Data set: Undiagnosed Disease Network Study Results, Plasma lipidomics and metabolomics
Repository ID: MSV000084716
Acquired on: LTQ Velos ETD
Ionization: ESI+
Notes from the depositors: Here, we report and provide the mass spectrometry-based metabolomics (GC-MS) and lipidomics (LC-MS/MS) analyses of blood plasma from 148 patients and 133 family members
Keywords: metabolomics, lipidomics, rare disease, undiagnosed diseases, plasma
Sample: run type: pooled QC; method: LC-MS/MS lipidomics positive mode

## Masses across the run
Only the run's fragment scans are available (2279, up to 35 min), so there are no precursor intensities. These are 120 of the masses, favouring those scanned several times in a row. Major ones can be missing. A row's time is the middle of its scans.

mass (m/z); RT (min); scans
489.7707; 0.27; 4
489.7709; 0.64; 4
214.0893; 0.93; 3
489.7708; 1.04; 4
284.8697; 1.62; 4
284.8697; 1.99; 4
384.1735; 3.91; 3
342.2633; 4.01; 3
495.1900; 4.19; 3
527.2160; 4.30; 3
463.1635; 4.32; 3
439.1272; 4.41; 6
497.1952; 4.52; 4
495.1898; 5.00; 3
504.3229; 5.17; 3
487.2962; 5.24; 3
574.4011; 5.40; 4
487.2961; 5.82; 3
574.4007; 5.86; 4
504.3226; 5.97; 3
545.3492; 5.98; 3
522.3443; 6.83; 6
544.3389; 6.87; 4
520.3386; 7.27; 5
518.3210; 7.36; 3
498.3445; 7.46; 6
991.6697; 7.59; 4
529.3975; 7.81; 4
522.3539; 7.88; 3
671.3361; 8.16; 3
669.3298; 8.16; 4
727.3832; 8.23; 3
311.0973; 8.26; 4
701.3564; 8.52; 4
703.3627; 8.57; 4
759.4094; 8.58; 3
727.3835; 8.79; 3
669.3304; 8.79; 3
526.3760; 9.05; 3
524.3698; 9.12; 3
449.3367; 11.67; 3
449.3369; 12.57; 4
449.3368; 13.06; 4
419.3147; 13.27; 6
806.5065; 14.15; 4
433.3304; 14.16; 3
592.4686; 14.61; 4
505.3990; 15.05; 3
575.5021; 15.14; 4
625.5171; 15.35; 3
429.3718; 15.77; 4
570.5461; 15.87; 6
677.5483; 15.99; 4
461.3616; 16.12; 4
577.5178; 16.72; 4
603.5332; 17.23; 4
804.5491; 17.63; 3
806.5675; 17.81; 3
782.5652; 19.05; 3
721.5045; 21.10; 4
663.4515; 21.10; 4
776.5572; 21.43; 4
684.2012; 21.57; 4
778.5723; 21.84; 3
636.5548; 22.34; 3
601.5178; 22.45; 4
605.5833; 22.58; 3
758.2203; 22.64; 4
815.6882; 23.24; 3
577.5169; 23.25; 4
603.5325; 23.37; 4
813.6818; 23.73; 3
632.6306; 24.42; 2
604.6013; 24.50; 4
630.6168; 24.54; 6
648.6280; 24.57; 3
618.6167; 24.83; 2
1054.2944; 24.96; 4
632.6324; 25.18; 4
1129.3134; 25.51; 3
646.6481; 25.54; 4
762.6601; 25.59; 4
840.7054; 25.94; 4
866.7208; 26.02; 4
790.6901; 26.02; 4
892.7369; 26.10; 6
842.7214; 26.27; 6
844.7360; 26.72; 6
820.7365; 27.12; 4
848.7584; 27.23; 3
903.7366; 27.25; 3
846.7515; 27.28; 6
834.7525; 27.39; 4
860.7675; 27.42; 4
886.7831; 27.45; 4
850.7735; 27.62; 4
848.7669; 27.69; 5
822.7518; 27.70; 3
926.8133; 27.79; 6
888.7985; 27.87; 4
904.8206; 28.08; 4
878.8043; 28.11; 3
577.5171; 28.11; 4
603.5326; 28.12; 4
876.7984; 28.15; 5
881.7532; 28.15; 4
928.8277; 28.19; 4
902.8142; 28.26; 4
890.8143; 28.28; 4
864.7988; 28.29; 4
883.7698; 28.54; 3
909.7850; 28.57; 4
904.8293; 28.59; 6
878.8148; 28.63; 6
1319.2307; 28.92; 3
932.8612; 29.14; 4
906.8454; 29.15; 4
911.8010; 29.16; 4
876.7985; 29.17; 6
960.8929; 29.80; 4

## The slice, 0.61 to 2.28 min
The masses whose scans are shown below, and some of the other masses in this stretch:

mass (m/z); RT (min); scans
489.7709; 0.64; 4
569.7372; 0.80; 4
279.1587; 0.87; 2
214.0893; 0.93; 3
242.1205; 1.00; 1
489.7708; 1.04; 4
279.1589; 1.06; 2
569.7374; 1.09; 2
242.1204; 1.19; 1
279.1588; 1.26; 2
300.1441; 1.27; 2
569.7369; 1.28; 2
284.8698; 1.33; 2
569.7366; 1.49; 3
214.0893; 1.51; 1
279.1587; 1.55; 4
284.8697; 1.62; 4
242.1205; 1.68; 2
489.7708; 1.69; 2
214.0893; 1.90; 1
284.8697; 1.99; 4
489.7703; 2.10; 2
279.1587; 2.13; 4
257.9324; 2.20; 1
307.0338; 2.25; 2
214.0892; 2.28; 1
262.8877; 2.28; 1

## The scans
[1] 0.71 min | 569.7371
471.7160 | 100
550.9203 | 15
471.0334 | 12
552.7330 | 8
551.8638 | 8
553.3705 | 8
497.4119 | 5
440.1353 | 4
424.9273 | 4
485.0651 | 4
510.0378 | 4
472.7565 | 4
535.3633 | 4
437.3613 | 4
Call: Likely inorganic or metal-containing ion. A better scan would help confirm this. (p = 0.78)

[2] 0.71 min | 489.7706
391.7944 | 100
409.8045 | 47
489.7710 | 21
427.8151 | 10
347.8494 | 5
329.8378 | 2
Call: Likely inorganic or metal-containing ion. (p = 0.80)

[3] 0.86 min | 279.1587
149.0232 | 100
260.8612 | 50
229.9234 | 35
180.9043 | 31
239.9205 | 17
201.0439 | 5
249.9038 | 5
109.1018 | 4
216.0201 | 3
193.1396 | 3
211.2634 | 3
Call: The ion is C16H23O4+. A better scan would help confirm this.

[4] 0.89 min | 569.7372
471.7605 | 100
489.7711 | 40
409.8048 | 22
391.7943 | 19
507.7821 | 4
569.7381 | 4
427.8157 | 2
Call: Likely inorganic or metal-containing ion. (p = 0.80)

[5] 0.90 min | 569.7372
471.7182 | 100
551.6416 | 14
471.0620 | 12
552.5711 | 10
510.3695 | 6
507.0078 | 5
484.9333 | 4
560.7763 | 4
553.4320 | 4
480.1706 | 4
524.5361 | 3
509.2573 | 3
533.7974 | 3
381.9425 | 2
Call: Likely inorganic or metal-containing ion. A better scan would help confirm this. (p = 0.78)

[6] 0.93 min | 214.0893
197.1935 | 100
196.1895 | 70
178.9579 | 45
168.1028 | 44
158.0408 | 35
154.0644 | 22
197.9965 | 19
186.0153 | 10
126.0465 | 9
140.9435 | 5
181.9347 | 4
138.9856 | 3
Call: Best ion formula, uncertain: C10H16NO2S+. A better scan would help confirm this. Some main peaks are unassigned, so the spectrum may be mixed.

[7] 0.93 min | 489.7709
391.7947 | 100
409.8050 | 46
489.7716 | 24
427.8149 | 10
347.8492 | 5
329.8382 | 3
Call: Likely inorganic or metal-containing ion. (p = 0.80)

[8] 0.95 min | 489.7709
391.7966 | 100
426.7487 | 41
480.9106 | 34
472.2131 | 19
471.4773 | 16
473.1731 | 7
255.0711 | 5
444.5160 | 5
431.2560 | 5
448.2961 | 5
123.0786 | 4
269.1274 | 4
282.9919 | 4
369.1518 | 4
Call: Likely inorganic or metal-containing ion. A better scan would help confirm this. (p = 0.78)

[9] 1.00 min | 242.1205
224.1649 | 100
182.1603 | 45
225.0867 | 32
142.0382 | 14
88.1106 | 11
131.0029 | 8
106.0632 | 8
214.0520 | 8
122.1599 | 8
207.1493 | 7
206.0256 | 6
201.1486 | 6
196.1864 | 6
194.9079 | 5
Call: Best ion formula, uncertain: C12H20NO2S+. A better scan would help confirm this. Some main peaks are unassigned, so the spectrum may be mixed.

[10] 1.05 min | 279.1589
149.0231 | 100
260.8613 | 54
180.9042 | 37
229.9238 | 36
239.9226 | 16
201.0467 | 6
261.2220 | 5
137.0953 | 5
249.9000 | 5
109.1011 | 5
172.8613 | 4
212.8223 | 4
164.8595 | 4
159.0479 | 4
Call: [M+H]+ of C16H22O4; a weak lead is Dibutyl phthalate, CCCCOC(=O)c1ccccc1C(=O)OCCCC or something close to it.

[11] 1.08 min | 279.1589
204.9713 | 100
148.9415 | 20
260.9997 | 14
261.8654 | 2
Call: Best ion formula, uncertain: C16H23O4+. A better scan would help confirm this. Some main peaks are unassigned, so the spectrum may be mixed.

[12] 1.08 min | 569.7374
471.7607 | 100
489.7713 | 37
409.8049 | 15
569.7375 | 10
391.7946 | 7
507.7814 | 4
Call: Likely inorganic or metal-containing ion. (p = 0.80)

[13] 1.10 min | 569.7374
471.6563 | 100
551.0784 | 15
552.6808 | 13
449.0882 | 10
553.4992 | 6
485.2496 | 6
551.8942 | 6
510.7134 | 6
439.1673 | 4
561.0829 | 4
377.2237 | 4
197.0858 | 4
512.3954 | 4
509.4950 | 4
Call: Likely inorganic or metal-containing ion. A better scan would help confirm this. (p = 0.78)

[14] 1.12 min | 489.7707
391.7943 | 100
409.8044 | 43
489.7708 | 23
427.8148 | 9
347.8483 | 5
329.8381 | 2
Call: Likely inorganic or metal-containing ion. (p = 0.80)

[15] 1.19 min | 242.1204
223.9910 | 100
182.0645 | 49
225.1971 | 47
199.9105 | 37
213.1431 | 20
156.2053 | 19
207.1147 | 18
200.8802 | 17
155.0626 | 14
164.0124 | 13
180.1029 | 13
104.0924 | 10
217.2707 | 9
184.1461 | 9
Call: Best ion formula, uncertain: C12H20NO2S+. A better scan would help confirm this. Some main peaks are unassigned, so the spectrum may be mixed.

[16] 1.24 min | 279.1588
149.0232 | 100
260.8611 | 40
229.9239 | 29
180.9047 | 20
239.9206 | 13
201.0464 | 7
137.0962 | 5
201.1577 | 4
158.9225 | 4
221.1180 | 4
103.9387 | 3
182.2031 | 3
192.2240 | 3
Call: C16H23O4+; most likely C16H22O4 as [M+H]+. No structure assigned.

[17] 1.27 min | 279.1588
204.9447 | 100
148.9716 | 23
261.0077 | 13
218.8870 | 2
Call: Best ion formula, uncertain: C16H23O4+. A better scan would help confirm this. Some main peaks are unassigned, so the spectrum may be mixed.

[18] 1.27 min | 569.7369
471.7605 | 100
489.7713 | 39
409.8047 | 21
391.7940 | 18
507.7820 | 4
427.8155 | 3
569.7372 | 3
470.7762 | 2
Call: Likely inorganic or metal-containing ion. (p = 0.80)

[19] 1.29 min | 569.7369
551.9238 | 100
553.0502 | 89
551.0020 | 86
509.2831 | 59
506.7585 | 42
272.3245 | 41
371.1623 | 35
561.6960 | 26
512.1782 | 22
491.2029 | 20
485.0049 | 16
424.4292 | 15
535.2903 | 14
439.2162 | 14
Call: Likely inorganic or metal-containing ion. A better scan would help confirm this. (p = 0.78)

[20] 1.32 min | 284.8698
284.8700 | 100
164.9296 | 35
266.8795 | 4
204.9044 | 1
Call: Likely inorganic or metal-containing ion. (p = 0.80)

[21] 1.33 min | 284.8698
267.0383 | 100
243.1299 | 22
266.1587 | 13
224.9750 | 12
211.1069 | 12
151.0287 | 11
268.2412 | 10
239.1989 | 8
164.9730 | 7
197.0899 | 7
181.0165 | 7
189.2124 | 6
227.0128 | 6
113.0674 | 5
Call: Likely inorganic or metal-containing ion. A better scan would help confirm this. (p = 0.78)

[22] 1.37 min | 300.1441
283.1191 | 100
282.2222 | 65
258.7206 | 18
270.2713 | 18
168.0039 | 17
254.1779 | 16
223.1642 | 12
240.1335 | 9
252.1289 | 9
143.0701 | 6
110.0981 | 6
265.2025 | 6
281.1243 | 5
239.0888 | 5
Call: Mass differences fit NH3 to 283.1191. By mass alone: 143.0701 C7H11O3+.

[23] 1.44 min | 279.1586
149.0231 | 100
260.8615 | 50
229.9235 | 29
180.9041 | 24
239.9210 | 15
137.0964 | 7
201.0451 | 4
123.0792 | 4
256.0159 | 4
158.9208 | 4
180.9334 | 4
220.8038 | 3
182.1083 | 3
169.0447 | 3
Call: The ion is C16H23O4+. A better scan would help confirm this.

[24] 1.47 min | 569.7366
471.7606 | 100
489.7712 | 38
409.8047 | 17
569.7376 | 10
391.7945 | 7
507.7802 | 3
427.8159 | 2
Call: Likely inorganic or metal-containing ion. (p = 0.80)

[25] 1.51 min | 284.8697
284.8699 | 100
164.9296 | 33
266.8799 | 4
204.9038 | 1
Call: Likely inorganic or metal-containing ion. (p = 0.80)

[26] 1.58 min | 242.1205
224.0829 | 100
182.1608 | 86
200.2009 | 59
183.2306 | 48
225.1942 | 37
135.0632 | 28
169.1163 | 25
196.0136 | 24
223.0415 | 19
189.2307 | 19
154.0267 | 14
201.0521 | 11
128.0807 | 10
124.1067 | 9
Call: Best ion formula, uncertain: C12H20NO2S+. A better scan would help confirm this. Some main peaks are unassigned, so the spectrum may be mixed.

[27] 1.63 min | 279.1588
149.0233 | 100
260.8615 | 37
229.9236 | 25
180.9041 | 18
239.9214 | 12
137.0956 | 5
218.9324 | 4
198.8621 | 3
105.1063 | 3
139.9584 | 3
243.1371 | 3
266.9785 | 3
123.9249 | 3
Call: C16H23O4+; most likely C16H22O4 as [M+H]+. No structure assigned. (p = 0.85). Likely class: Benzene and substituted derivatives.
Peak formulas, by exact mass: 137.0956 = C9H13O+; 149.0233 = C8H5O3+

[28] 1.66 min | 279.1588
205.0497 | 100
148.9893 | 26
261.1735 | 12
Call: Best ion formula, uncertain: C16H23O4+. A better scan would help confirm this. Some main peaks are unassigned, so the spectrum may be mixed.

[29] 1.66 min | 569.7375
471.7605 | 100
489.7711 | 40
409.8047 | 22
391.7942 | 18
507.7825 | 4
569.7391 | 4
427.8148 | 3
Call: Likely inorganic or metal-containing ion. (p = 0.80)

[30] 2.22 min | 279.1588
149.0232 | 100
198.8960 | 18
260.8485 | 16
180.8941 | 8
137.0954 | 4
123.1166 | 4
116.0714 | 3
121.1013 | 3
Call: C16H23O4+; most likely C16H22O4 as [M+H]+. No structure assigned. (p = 0.95). Likely class: Benzene and substituted derivatives.
Peak formulas, by exact mass: 137.0954 = C9H13O+; 149.0232 = C8H5O3+
Possible structures for C16H22O4 [M+H]+ (probability): 0.29 Dibutyl phthalate, CCCCOC(=O)c1ccccc1C(=O)OCCCC; 0.05 Diisobutyl phthalate, CC(C)COC(=O)c1ccccc1C(=O)OCC(C)C; 0.03 Octyl hydrogen phthalate, CCCCCCCCOC(=O)c1ccccc1C(=O)O; 0.63 not listed

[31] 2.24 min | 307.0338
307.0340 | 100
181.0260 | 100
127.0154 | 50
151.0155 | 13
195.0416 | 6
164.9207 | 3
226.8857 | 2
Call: Best ion formula, uncertain: C7H17O9P2+. Another ion of the same compound would help confirm this. (p = 0.52).
Peak formulas, by exact mass: 127.0154 = C2H8O4P+; 151.0155 = C4H8O4P+; 181.0260 = C5H10O5P+; 195.0416 = C6H12O5P+; 307.0340 = C7H17O9P2+ (precursor)

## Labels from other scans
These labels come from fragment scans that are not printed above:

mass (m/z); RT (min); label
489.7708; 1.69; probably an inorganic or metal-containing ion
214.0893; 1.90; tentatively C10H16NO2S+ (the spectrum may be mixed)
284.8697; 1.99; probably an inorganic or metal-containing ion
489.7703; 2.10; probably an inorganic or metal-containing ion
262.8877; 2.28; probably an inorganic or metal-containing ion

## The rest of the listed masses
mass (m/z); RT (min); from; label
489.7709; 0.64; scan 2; probably an inorganic or metal-containing ion
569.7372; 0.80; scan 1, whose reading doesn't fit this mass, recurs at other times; unlabelled (perhaps background, or a peak's tail)
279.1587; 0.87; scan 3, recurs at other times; probably C16H23O4+ (perhaps background, or a peak's tail)
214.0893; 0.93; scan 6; tentatively C10H16NO2S+ (the spectrum may be mixed)
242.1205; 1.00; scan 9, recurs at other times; tentatively C12H20NO2S+ (the spectrum may be mixed) (perhaps background, or a peak's tail)
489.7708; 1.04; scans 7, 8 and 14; probably an inorganic or metal-containing ion
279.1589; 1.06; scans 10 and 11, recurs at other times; tentatively Dibutyl phthalate or an isomer, C16H22O4 [M+H]+, usually a lab contaminant (perhaps background, or a peak's tail)
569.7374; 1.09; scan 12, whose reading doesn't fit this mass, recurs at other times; unlabelled (perhaps background, or a peak's tail)
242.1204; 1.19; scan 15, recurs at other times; tentatively C12H20NO2S+ (the spectrum may be mixed) (perhaps background, or a peak's tail)
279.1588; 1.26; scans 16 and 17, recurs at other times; probably C16H22O4 [M+H]+ (perhaps background, or a peak's tail)
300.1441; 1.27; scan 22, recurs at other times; unlabelled (perhaps background, or a peak's tail)
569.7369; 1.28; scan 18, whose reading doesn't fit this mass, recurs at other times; unlabelled (perhaps background, or a peak's tail)
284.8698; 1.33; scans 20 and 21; probably an inorganic or metal-containing ion
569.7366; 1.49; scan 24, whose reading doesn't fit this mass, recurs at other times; unlabelled (perhaps background, or a peak's tail)
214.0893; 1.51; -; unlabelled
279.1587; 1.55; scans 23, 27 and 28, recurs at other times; probably C16H22O4 [M+H]+ (perhaps background, or a peak's tail)
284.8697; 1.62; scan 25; probably an inorganic or metal-containing ion
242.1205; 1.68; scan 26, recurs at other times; tentatively C12H20NO2S+ (the spectrum may be mixed) (perhaps background, or a peak's tail)
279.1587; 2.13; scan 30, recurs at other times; probably C16H22O4 [M+H]+ (perhaps background, or a peak's tail)
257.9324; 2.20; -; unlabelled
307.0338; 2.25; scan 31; tentatively C7H17O9P2+
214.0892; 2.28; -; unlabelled